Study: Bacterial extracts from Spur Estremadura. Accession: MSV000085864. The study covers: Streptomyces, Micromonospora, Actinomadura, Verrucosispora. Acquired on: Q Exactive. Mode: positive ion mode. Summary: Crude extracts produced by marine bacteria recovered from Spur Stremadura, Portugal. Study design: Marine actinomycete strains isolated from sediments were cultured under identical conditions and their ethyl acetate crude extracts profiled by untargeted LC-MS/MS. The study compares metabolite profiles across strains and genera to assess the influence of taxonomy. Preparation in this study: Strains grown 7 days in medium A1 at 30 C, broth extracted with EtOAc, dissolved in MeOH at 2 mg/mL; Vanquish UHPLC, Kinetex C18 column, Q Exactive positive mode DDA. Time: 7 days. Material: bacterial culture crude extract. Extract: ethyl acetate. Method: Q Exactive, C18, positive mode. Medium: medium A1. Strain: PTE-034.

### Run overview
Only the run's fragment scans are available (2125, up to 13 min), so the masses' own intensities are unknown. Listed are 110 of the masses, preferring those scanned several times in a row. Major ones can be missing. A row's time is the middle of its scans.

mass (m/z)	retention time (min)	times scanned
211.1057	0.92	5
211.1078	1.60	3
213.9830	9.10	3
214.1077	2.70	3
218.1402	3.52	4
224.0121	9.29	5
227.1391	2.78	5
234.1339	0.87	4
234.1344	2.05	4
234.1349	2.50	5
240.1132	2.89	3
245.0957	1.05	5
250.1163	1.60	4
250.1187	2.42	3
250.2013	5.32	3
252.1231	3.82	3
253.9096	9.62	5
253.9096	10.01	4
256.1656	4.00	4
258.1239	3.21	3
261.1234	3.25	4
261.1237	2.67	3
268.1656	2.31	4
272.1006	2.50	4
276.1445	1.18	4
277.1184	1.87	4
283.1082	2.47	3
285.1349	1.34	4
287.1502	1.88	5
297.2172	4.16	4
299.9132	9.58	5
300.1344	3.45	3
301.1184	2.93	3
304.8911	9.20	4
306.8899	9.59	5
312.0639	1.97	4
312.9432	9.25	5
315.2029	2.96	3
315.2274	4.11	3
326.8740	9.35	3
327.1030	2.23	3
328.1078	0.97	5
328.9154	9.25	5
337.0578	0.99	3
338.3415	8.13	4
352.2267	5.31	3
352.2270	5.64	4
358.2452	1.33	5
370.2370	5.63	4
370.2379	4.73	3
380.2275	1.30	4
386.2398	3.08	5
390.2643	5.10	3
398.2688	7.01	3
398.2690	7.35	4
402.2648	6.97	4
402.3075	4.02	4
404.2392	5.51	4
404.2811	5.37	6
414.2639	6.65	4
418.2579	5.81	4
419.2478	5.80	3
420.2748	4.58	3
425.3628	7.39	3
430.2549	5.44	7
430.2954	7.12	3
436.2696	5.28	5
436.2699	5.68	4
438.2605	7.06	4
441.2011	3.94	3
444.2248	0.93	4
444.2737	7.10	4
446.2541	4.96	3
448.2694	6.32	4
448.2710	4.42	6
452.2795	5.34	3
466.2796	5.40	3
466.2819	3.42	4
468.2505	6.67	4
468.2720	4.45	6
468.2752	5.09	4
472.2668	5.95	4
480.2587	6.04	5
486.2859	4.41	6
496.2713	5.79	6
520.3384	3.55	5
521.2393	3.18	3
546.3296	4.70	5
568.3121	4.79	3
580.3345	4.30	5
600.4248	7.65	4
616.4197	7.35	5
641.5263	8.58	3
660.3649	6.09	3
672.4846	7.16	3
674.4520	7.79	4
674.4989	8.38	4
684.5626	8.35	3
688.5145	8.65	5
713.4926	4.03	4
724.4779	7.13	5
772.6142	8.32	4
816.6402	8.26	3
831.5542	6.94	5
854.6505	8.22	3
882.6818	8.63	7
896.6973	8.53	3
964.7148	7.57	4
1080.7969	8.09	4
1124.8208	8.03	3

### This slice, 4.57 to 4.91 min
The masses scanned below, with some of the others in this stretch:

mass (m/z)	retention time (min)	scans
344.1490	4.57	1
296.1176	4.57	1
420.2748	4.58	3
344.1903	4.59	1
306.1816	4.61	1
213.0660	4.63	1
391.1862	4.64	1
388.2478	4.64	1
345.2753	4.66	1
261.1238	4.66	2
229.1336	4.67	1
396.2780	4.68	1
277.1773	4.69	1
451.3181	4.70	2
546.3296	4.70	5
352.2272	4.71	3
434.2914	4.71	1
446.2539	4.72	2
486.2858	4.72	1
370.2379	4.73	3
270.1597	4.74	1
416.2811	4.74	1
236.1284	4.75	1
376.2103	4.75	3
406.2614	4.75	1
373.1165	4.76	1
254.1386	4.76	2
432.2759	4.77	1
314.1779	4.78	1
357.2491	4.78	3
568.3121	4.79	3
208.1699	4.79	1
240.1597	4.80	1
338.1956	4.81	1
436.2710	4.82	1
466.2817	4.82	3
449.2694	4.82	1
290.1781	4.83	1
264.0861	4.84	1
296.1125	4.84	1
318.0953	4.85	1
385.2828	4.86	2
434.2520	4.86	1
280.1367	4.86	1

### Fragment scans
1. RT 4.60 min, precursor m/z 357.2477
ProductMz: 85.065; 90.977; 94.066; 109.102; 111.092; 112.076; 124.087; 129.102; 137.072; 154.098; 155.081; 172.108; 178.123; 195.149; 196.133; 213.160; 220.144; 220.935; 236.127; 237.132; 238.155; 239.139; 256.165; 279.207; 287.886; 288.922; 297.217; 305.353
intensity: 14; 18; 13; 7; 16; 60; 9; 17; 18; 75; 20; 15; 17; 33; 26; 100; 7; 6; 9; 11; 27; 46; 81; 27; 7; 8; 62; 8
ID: Ion C17H33N4O4+, likely [M+H]+ of C17H32N4O4; structure open. Confidence 0.75.
Annotated peaks:
  297.217 = C16H29N2O3+
  279.207 = C16H27N2O2+
  256.165 = C12H22N3O3+
  239.139 = C12H19N2O3+
  238.155 = C12H20N3O2+
  213.160 = C11H21N2O2+
  196.133 = C11H18NO2+
  195.149 = C11H19N2O+
  178.123 = C11H16NO+
  172.108 = C7H14N3O2+
  155.081 = C7H11N2O2+
  154.098 = C7H12N3O+
  137.072 = C7H9N2O+
  129.102 = C6H13N2O+
  124.087 = C6H10N3+
  112.076 = C6H10NO+
  111.092 = C6H11N2+
  109.102 = C8H13+
  94.066 = C6H8N+
  85.065 = C5H9O+

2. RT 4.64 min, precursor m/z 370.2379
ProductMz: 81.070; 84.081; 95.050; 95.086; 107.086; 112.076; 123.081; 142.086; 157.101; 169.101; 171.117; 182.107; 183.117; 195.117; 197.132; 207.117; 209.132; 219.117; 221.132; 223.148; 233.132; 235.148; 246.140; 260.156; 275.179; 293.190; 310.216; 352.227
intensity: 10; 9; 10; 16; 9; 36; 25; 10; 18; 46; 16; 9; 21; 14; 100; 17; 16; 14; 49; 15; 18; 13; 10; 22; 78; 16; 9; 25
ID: The ion is C23H32NO3+. Confidence 0.99.
Annotated peaks:
  352.227 = C23H30NO2+
  310.216 = C21H28NO+
  293.190 = C21H25O+
  275.179 = C21H23+
  260.156 = C20H20+•
  235.148 = C18H19+
  223.148 = C17H19+
  221.132 = C17H17+
  209.132 = C16H17+
  207.117 = C16H15+
  197.132 = C15H17+
  195.117 = C15H15+
  183.117 = C14H15+
  171.117 = C13H15+
  169.101 = C13H13+
  157.101 = C12H13+
  142.086 = C7H12NO2+
  123.081 = C8H11O+
  112.076 = C6H10NO+
  107.086 = C8H11+
  95.086 = C7H11+
  95.050 = C6H7O+
  84.081 = C5H10N+
  81.070 = C6H9+

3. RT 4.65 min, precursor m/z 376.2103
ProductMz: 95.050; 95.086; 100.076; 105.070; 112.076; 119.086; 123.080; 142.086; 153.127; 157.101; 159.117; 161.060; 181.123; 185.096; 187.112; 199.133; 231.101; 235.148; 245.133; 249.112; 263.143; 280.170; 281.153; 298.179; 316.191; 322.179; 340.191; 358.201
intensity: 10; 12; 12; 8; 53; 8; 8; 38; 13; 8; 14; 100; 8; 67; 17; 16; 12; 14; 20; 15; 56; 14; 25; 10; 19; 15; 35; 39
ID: Neutral losses: H2O to 358.201, 2 H2O to 340.191, 3 H2O to 322.179. Ranked ion formulas (unconfirmed): C21H30NO5+, score 0.76. The first would be C21H29NO5 as [M+H]+. Assuming C21H30NO5+: assigned ions: 358.201 C21H28NO4+, 340.191 C21H26NO3+, 322.179 C21H24NO2+, 316.191 C19H26NO3+, 298.179 C19H24NO2+, 281.153 C19H21O2+, 280.170 C19H22NO+, 263.143 C19H19O+, 249.112 C14H17O4+, 245.133 C19H17+, 235.148 C18H19+, 231.101 C14H15O3+, 199.133 C11H19O3+, 187.112 C13H15O+, 185.096 C13H13O+, 181.123 C11H17O2+, 161.060 C10H9O2+, 159.117 C12H15+, 157.101 C12H13+, 153.127 C10H17O+, 142.086 C7H12NO2+, 123.080 C8H11O+, 119.086 C9H11+, 112.076 C6H10NO+, 105.070 C8H9+, 100.076 C5H10NO+, 95.086 C7H11+, 95.050 C6H7O+. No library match.

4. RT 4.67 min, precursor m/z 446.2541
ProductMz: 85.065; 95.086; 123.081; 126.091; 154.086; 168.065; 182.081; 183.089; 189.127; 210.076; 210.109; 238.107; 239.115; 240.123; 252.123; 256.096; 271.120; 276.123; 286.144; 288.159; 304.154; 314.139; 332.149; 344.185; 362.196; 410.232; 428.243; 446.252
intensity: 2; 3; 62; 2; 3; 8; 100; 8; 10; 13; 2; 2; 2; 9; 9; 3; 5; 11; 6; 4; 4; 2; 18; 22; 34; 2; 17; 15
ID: The ion is C25H36NO6+. Confidence 0.99.
Annotated peaks:
  446.252 = precursor
  428.243 = C25H34NO5+
  362.196 = C20H28NO5+
  344.185 = C20H26NO4+
  332.149 = C18H22NO5+
  304.154 = C17H22NO4+
  286.144 = C17H20NO3+
  276.123 = C15H18NO4+
  252.123 = C13H18NO4+
  240.123 = C12H18NO4+
  210.076 = C10H12NO4+
  189.127 = C13H17O+
  182.081 = C9H12NO3+
  168.065 = C8H10NO3+
  123.081 = C8H11O+

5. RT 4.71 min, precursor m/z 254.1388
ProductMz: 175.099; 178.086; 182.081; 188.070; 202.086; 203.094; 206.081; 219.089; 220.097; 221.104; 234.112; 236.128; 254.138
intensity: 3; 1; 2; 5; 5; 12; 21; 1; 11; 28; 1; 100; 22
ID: Ion C13H20NO4+, likely [M+H]+ of C13H19NO4; structure open. Confidence 0.99.
Annotated peaks:
  254.138 = precursor
  236.128 = C13H18NO3+
  221.104 = C12H15NO3+•
  220.097 = C12H14NO3+
  206.081 = C11H12NO3+
  203.094 = C12H13NO2+•
  202.086 = C12H12NO2+
  188.070 = C11H10NO2+

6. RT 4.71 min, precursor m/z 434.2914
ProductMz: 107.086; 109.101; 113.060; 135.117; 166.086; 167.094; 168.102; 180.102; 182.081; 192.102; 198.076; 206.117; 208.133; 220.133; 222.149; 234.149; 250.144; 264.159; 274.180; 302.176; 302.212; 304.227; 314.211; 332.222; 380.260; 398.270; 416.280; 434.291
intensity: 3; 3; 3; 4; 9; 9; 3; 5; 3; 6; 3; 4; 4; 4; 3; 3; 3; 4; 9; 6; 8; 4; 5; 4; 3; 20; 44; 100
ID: The ion is C25H40NO5+. Confidence 0.99.
Annotated peaks:
  434.291 = precursor
  416.280 = C25H38NO4+
  398.270 = C25H36NO3+
  380.260 = C25H34NO2+
  332.222 = C20H30NO3+
  314.211 = C20H28NO2+
  304.227 = C19H30NO2+
  302.212 = C19H28NO2+
  302.176 = C18H24NO3+
  274.180 = C17H24NO2+
  264.159 = C15H22NO3+
  250.144 = C14H20NO3+
  234.149 = C14H20NO2+
  222.149 = C13H20NO2+
  220.133 = C13H18NO2+
  208.133 = C12H18NO2+
  206.117 = C12H16NO2+
  198.076 = C9H12NO4+
  192.102 = C11H14NO2+
  182.081 = C9H12NO3+
  180.102 = C10H14NO2+
  168.102 = C9H14NO2+
  167.094 = C9H13NO2+•
  166.086 = C9H12NO2+
  135.117 = C10H15+
  113.060 = C6H9O2+
  109.101 = C8H13+
  107.086 = C8H11+

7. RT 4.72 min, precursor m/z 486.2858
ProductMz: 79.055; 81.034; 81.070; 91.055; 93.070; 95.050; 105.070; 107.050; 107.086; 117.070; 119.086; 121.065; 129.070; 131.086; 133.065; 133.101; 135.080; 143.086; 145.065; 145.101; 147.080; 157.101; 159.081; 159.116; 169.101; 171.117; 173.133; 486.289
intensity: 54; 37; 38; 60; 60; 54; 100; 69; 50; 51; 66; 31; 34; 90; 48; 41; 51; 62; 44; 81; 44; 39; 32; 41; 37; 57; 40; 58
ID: Ranked ion formulas (unconfirmed): C28H40NO6+, score 0.74; C21H45NO9P+, score 0.20. Assuming C28H40NO6+: fragments: 173.133 C13H17+, 171.117 C13H15+, 169.101 C13H13+, 159.116 C12H15+, 159.081 C11H11O+, 157.101 C12H13+, 147.080 C10H11O+, 145.101 C11H13+, 145.065 C10H9O+, 143.086 C11H11+, 135.080 C9H11O+, 133.101 C10H13+, 133.065 C9H9O+, 131.086 C10H11+, 129.070 C10H9+, 121.065 C8H9O+, 119.086 C9H11+, 117.070 C9H9+, 107.086 C8H11+, 107.050 C7H7O+, 105.070 C8H9+, 95.050 C6H7O+, 93.070 C7H9+, 91.055 C7H7+, 81.070 C6H9+, 81.034 C5H5O+, 79.055 C6H7+. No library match.

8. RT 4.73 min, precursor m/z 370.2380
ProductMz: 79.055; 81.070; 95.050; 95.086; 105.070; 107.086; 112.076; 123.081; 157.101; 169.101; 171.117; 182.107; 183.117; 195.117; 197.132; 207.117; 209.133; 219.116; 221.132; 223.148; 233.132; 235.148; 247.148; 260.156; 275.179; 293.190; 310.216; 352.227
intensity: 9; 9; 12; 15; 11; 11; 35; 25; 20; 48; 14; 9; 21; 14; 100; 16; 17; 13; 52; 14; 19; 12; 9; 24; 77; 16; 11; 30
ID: The ion is C23H32NO3+. Confidence 0.99.
Annotated peaks:
  352.227 = C23H30NO2+
  310.216 = C21H28NO+
  293.190 = C21H25O+
  275.179 = C21H23+
  260.156 = C20H20+•
  235.148 = C18H19+
  223.148 = C17H19+
  221.132 = C17H17+
  209.133 = C16H17+
  207.117 = C16H15+
  197.132 = C15H17+
  195.117 = C15H15+
  183.117 = C14H15+
  171.117 = C13H15+
  169.101 = C13H13+
  157.101 = C12H13+
  123.081 = C8H11O+
  112.076 = C6H10NO+
  107.086 = C8H11+
  105.070 = C8H9+
  95.086 = C7H11+
  95.050 = C6H7O+
  81.070 = C6H9+
  79.055 = C6H7+

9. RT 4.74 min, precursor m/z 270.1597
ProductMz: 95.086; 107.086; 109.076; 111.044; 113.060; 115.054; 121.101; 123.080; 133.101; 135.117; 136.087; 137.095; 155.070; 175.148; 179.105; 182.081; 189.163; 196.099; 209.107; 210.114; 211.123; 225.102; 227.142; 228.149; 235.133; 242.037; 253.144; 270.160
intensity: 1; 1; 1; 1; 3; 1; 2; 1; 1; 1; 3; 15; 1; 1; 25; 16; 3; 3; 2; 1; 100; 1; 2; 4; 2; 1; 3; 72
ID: Tentative composition C16H20N3O+. This ion alone may not settle the call. Confidence 0.80.
Annotated peaks:
  270.160 = precursor
  228.149 = C14H18N3+
  211.123 = C14H15N2+
  179.105 = C9H13N3O+•
  137.095 = C7H11N3+•

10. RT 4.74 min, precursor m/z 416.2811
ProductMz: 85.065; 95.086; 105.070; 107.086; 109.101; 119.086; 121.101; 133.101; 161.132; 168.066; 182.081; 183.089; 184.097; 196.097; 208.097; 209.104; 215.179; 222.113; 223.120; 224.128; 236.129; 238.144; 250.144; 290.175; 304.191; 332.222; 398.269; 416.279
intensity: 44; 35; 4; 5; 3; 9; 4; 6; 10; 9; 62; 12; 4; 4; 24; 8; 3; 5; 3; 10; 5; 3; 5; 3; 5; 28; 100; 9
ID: Tentative: Piericidin-A1-CD (C25H37NO4, [M+H]+), CC=C(C)C(O)C(C)C=C(C)C=CCC(C)=CCc1[nH]c(OC)c(OC)c(=O)c1C, or a close isomer. Compound class: Lipids and lipid-like molecules > Prenol lipids.
Annotated peaks:
  416.279 = precursor
  398.269 = C25H36NO3+
  332.222 = C20H30NO3+
  304.191 = C18H26NO3+
  290.175 = C17H24NO3+
  250.144 = C14H20NO3+
  238.144 = C13H20NO3+
  236.129 = C13H18NO3+
  224.128 = C12H18NO3+
  222.113 = C12H16NO3+
  215.179 = C16H23+
  208.097 = C11H14NO3+
  196.097 = C10H14NO3+
  184.097 = C9H14NO3+
  182.081 = C9H12NO3+
  168.066 = C8H10NO3+
  161.132 = C12H17+
  133.101 = C10H13+
  121.101 = C9H13+
  119.086 = C9H11+
  109.101 = C8H13+
  107.086 = C8H11+

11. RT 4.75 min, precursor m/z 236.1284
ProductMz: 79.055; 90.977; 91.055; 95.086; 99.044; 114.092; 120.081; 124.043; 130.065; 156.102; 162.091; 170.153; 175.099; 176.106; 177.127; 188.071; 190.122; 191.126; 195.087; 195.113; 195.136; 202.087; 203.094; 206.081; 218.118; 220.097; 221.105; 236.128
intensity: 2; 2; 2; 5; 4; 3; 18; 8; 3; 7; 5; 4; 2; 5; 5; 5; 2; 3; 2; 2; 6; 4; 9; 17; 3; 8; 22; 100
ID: The ion is C13H18NO3+. Confidence 0.99.
Annotated peaks:
  236.128 = precursor
  221.105 = C12H15NO3+•
  220.097 = C12H14NO3+
  218.118 = C13H16NO2+
  206.081 = C11H12NO3+
  203.094 = C12H13NO2+•
  202.087 = C12H12NO2+
  190.122 = C12H16NO+
  188.071 = C11H10NO2+
  177.127 = C12H17O+
  162.091 = C10H12NO+
  156.102 = C8H14NO2+
  130.065 = C9H8N+
  120.081 = C8H10N+
  114.092 = C6H12NO+
  99.044 = C5H7O2+
  95.086 = C7H11+
  91.055 = C7H7+
  79.055 = C6H7+

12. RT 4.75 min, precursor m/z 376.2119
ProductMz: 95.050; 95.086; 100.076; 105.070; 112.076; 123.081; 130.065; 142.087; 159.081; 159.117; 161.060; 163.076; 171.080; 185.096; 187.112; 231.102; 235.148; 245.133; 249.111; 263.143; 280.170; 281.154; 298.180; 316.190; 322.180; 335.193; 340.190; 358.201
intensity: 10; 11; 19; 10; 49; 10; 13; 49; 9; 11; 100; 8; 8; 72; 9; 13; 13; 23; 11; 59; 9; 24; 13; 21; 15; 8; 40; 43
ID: Level 4: C21H30NO5+.
Annotated peaks:
  358.201 = C21H28NO4+
  340.190 = C21H26NO3+
  322.180 = C21H24NO2+
  316.190 = C19H26NO3+
  298.180 = C19H24NO2+
  281.154 = C19H21O2+
  280.170 = C19H22NO+
  263.143 = C19H19O+
  249.111 = C14H17O4+
  245.133 = C19H17+
  235.148 = C18H19+
  231.102 = C14H15O3+
  187.112 = C13H15O+
  185.096 = C13H13O+
  171.080 = C12H11O+
  163.076 = C10H11O2+
  161.060 = C10H9O2+
  159.117 = C12H15+
  159.081 = C11H11O+
  142.087 = C7H12NO2+
  130.065 = C9H8N+
  123.081 = C8H11O+
  112.076 = C6H10NO+
  105.070 = C8H9+
  100.076 = C5H10NO+
  95.086 = C7H11+
  95.050 = C6H7O+

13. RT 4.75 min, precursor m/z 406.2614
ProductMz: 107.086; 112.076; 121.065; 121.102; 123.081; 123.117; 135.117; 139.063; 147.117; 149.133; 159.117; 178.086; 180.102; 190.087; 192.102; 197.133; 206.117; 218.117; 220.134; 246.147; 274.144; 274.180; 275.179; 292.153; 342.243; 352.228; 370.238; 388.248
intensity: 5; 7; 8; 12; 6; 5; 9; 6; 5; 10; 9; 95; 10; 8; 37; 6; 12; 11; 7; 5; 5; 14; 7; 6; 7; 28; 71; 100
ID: Tentative composition C23H36NO5+. Confidence 0.58.
Annotated peaks:
  388.248 = C23H34NO4+
  370.238 = C23H32NO3+
  352.228 = C23H30NO2+
  342.243 = C22H32NO2+
  292.153 = C16H22NO4+
  275.179 = C21H23+
  274.180 = C17H24NO2+
  274.144 = C16H20NO3+
  220.134 = C13H18NO2+
  218.117 = C13H16NO2+
  206.117 = C12H16NO2+
  197.133 = C15H17+
  192.102 = C11H14NO2+
  190.087 = C11H12NO2+
  180.102 = C10H14NO2+
  178.086 = C10H12NO2+
  159.117 = C12H15+
  149.133 = C11H17+
  147.117 = C11H15+
  135.117 = C10H15+
  123.117 = C9H15+
  123.081 = C8H11O+
  121.102 = C9H13+
  121.065 = C8H9O+
  112.076 = C6H10NO+
  107.086 = C8H11+

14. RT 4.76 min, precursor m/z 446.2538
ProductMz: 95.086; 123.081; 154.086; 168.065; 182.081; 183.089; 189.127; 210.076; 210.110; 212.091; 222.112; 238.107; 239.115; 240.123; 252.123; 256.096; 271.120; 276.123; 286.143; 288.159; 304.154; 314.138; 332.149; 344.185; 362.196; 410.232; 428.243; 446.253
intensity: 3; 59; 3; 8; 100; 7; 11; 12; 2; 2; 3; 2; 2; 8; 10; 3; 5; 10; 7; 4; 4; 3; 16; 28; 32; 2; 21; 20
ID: Ion C25H36NO6+, likely [M+H]+ of C25H35NO6; structure open. Confidence 0.94.
Annotated peaks:
  446.253 = precursor
  428.243 = C25H34NO5+
  362.196 = C20H28NO5+
  344.185 = C20H26NO4+
  332.149 = C18H22NO5+
  288.159 = C17H22NO3+
  286.143 = C17H20NO3+
  276.123 = C15H18NO4+
  252.123 = C13H18NO4+
  240.123 = C12H18NO4+
  210.076 = C10H12NO4+
  189.127 = C13H17O+
  182.081 = C9H12NO3+
  168.065 = C8H10NO3+
  123.081 = C8H11O+

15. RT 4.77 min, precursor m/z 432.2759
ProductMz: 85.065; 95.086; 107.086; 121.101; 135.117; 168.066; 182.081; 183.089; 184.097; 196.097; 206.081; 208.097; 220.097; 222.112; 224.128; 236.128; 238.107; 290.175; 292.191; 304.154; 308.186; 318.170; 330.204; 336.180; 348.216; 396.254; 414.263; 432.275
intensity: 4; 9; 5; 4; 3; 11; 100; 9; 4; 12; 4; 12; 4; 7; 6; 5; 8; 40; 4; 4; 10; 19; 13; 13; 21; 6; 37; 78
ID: Ion C25H38NO5+, likely [M+H]+ of C25H37NO5; structure open. Confidence 0.94.
Annotated peaks:
  432.275 = precursor
  414.263 = C25H36NO4+
  396.254 = C25H34NO3+
  348.216 = C20H30NO4+
  336.180 = C18H26NO5+
  318.170 = C18H24NO4+
  308.186 = C17H26NO4+
  292.191 = C17H26NO3+
  290.175 = C17H24NO3+
  238.107 = C12H16NO4+
  236.128 = C13H18NO3+
  224.128 = C12H18NO3+
  222.112 = C12H16NO3+
  220.097 = C12H14NO3+
  208.097 = C11H14NO3+
  196.097 = C10H14NO3+
  182.081 = C9H12NO3+
  168.066 = C8H10NO3+
  121.101 = C9H13+
  107.086 = C8H11+
  95.086 = C7H11+
  85.065 = C5H9O+

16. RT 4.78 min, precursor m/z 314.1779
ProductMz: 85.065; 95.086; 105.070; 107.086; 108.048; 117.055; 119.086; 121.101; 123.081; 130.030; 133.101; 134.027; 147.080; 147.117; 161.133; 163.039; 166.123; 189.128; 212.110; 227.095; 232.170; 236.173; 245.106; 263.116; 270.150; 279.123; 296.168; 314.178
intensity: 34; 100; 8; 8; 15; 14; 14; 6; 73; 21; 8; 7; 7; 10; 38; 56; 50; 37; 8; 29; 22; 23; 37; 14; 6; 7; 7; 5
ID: Low-mass fragments fit 161.133 C12H17+, 147.117 C11H15+, 133.101 C10H13+, 121.101 C9H13+, 119.086 C9H11+, 117.055 C5H9O3+, 107.086 C8H11+, 105.070 C8H9+, 95.086 C7H11+, 85.065 C5H9O+. Ranked ion formulas (unconfirmed): C16H28NO3S+, score 0.43. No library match.

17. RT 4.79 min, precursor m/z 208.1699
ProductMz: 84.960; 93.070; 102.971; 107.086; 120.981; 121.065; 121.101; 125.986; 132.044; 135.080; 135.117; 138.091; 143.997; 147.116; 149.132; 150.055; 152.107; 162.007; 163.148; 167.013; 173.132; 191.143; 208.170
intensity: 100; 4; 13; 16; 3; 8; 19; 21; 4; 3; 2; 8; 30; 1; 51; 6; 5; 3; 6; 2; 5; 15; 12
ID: Tentative composition C13H22NO+. Much of the strong signal is not assigned to this ion.

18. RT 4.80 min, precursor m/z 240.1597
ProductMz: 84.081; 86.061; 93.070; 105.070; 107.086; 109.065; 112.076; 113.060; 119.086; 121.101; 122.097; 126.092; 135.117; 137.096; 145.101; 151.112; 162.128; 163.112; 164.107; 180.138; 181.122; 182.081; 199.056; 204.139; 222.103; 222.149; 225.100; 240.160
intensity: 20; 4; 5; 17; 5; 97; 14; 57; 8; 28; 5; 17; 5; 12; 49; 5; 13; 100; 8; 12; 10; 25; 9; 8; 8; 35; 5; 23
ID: The ion is C13H22NO3+. Confidence 0.99.
Annotated peaks:
  240.160 = precursor
  222.149 = C13H20NO2+
  204.139 = C13H18NO+
  182.081 = C9H12NO3+
  181.122 = C11H17O2+
  180.138 = C11H18NO+
  164.107 = C10H14NO+
  163.112 = C11H15O+
  162.128 = C11H16N+
  151.112 = C10H15O+
  145.101 = C11H13+
  137.096 = C9H13O+
  135.117 = C10H15+
  126.092 = C7H12NO+
  122.097 = C8H12N+
  121.101 = C9H13+
  119.086 = C9H11+
  113.060 = C6H9O2+
  112.076 = C6H10NO+
  109.065 = C7H9O+
  107.086 = C8H11+
  105.070 = C8H9+
  93.070 = C7H9+
  86.061 = C4H8NO+
  84.081 = C5H10N+

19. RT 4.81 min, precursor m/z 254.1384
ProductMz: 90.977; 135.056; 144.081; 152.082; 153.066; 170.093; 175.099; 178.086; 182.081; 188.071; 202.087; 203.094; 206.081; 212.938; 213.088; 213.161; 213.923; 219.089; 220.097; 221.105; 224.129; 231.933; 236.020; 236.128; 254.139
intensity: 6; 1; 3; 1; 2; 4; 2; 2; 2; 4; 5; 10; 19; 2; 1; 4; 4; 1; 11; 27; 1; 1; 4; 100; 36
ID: Ion C13H20NO4+, likely [M+H]+ of C13H19NO4; structure open. Confidence 0.98.
Annotated peaks:
  254.139 = precursor
  236.128 = C13H18NO3+
  221.105 = C12H15NO3+•
  220.097 = C12H14NO3+
  206.081 = C11H12NO3+
  203.094 = C12H13NO2+•
  202.087 = C12H12NO2+
  188.071 = C11H10NO2+

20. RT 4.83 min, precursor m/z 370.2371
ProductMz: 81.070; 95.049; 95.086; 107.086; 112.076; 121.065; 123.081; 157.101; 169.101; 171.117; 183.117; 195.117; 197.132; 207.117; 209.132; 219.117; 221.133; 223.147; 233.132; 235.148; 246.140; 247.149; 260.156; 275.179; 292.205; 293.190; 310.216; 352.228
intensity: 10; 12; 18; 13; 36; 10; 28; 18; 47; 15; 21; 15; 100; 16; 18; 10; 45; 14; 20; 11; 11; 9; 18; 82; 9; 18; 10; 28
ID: Ion C23H32NO3+, likely [M+H]+ of C23H31NO3; structure open. Confidence 0.75.
Annotated peaks:
  352.228 = C23H30NO2+
  310.216 = C21H28NO+
  293.190 = C21H25O+
  292.205 = C21H26N+
  275.179 = C21H23+
  260.156 = C20H20+•
  235.148 = C18H19+
  223.147 = C17H19+
  221.133 = C17H17+
  209.132 = C16H17+
  207.117 = C16H15+
  197.132 = C15H17+
  195.117 = C15H15+
  183.117 = C14H15+
  171.117 = C13H15+
  169.101 = C13H13+
  157.101 = C12H13+
  123.081 = C8H11O+
  121.065 = C8H9O+
  112.076 = C6H10NO+
  107.086 = C8H11+
  95.086 = C7H11+
  95.049 = C6H7O+
  81.070 = C6H9+

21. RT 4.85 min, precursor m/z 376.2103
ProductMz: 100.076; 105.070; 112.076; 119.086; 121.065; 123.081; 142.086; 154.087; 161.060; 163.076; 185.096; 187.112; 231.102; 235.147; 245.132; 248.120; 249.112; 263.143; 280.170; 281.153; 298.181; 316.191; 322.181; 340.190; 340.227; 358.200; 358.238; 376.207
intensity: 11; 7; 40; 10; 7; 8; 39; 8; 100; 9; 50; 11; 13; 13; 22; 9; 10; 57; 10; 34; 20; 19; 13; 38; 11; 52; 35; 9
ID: Neutral losses: H2O to 358.200, 2 H2O to 340.190, C2H4O2 to 316.191. Ranked ion formulas (unconfirmed): C21H30NO5+, score 0.73. The first would be C21H29NO5 as [M+H]+. Assuming C21H30NO5+: assigned ions: 358.200 C21H28NO4+, 340.190 C21H26NO3+, 322.181 C21H24NO2+, 316.191 C19H26NO3+, 298.181 C19H24NO2+, 281.153 C19H21O2+, 280.170 C19H22NO+, 263.143 C19H19O+, 249.112 C14H17O4+, 245.132 C19H17+, 235.147 C18H19+, 231.102 C14H15O3+, 187.112 C13H15O+, 185.096 C13H13O+, 163.076 C10H11O2+, 161.060 C10H9O2+, 154.087 C8H12NO2+, 142.086 C7H12NO2+, 123.081 C8H11O+, 121.065 C8H9O+, 119.086 C9H11+, 112.076 C6H10NO+, 105.070 C8H9+, 100.076 C5H10NO+. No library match.

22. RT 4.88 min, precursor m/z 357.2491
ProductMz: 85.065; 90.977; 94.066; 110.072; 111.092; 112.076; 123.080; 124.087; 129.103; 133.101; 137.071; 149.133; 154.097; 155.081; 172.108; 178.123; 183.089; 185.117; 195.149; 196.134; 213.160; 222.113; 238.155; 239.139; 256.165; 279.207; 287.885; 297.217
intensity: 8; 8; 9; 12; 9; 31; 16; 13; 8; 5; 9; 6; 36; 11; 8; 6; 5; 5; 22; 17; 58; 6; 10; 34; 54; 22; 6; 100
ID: Ion C17H33N4O4+, likely [M+H]+ of C17H32N4O4; structure open. Confidence 0.73.
Annotated peaks:
  297.217 = C16H29N2O3+
  279.207 = C16H27N2O2+
  256.165 = C12H22N3O3+
  239.139 = C12H19N2O3+
  238.155 = C12H20N3O2+
  213.160 = C11H21N2O2+
  196.134 = C11H18NO2+
  195.149 = C11H19N2O+
  185.117 = C10H17O3+
  178.123 = C11H16NO+
  172.108 = C7H14N3O2+
  155.081 = C7H11N2O2+
  154.097 = C7H12N3O+
  149.133 = C11H17+
  137.071 = C7H9N2O+
  133.101 = C10H13+
  129.103 = C6H13N2O+
  124.087 = C6H10N3+
  123.080 = C6H9N3+•
  112.076 = C6H10NO+
  111.092 = C6H11N2+
  110.072 = C5H8N3+
  94.066 = C6H8N+
  85.065 = C5H9O+

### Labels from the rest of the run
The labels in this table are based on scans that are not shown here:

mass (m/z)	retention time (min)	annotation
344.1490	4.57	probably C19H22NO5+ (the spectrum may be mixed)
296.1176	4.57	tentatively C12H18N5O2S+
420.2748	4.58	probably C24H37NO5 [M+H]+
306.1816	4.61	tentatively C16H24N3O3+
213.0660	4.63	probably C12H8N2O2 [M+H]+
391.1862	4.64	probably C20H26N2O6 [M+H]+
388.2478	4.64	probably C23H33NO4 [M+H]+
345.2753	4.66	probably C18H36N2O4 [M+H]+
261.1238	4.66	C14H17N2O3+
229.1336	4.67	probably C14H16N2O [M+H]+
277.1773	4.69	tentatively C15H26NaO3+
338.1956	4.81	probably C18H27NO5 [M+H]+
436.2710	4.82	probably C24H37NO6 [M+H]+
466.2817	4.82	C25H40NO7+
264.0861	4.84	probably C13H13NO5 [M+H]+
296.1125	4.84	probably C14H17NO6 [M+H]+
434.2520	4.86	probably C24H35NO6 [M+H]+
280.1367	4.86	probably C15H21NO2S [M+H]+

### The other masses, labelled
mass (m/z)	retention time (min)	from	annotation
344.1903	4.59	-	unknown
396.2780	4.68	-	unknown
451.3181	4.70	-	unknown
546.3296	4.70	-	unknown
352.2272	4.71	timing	probably [M+H-H2O]+ of the molecule that gives 370.2379 (C23H31NO3)
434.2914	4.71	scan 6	C25H40NO5+
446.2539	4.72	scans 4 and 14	probably C25H35NO6 [M+H]+
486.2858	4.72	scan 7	unknown
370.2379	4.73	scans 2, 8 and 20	probably C23H31NO3 [M+H]+
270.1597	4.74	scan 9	tentatively C16H20N3O+
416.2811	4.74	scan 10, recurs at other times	tentatively Piericidin-A1-CD or an isomer, C25H37NO4 [M+H]+ (perhaps background, or a peak's tail)
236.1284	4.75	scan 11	C13H18NO3+
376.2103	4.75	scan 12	C21H30NO5+
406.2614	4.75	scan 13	tentatively C23H36NO5+
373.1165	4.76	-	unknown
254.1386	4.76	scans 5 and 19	probably C13H19NO4 [M+H]+
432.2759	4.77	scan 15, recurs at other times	probably C25H37NO5 [M+H]+ (perhaps background, or a peak's tail)
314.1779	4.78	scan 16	unknown
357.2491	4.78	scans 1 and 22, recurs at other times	probably C17H32N4O4 [M+H]+ (perhaps background, or a peak's tail)
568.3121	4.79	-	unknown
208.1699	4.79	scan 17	tentatively C13H22NO+ (the spectrum may be mixed)
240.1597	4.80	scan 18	C13H22NO3+
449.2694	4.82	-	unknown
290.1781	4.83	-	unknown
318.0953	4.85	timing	probably [M+Na]+ of the molecule that gives 296.1125 (C14H17NO6)
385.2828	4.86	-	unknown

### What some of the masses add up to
- At 4.73 min, 2 masses probably come from one molecule, C23H31NO3: 370.2379 [M+H]+ and 352.2272 [M+H-H2O]+.
- At 4.84 min, 2 masses probably come from one molecule, C14H17NO6: 296.1125 [M+H]+ and 318.0953 [M+Na]+.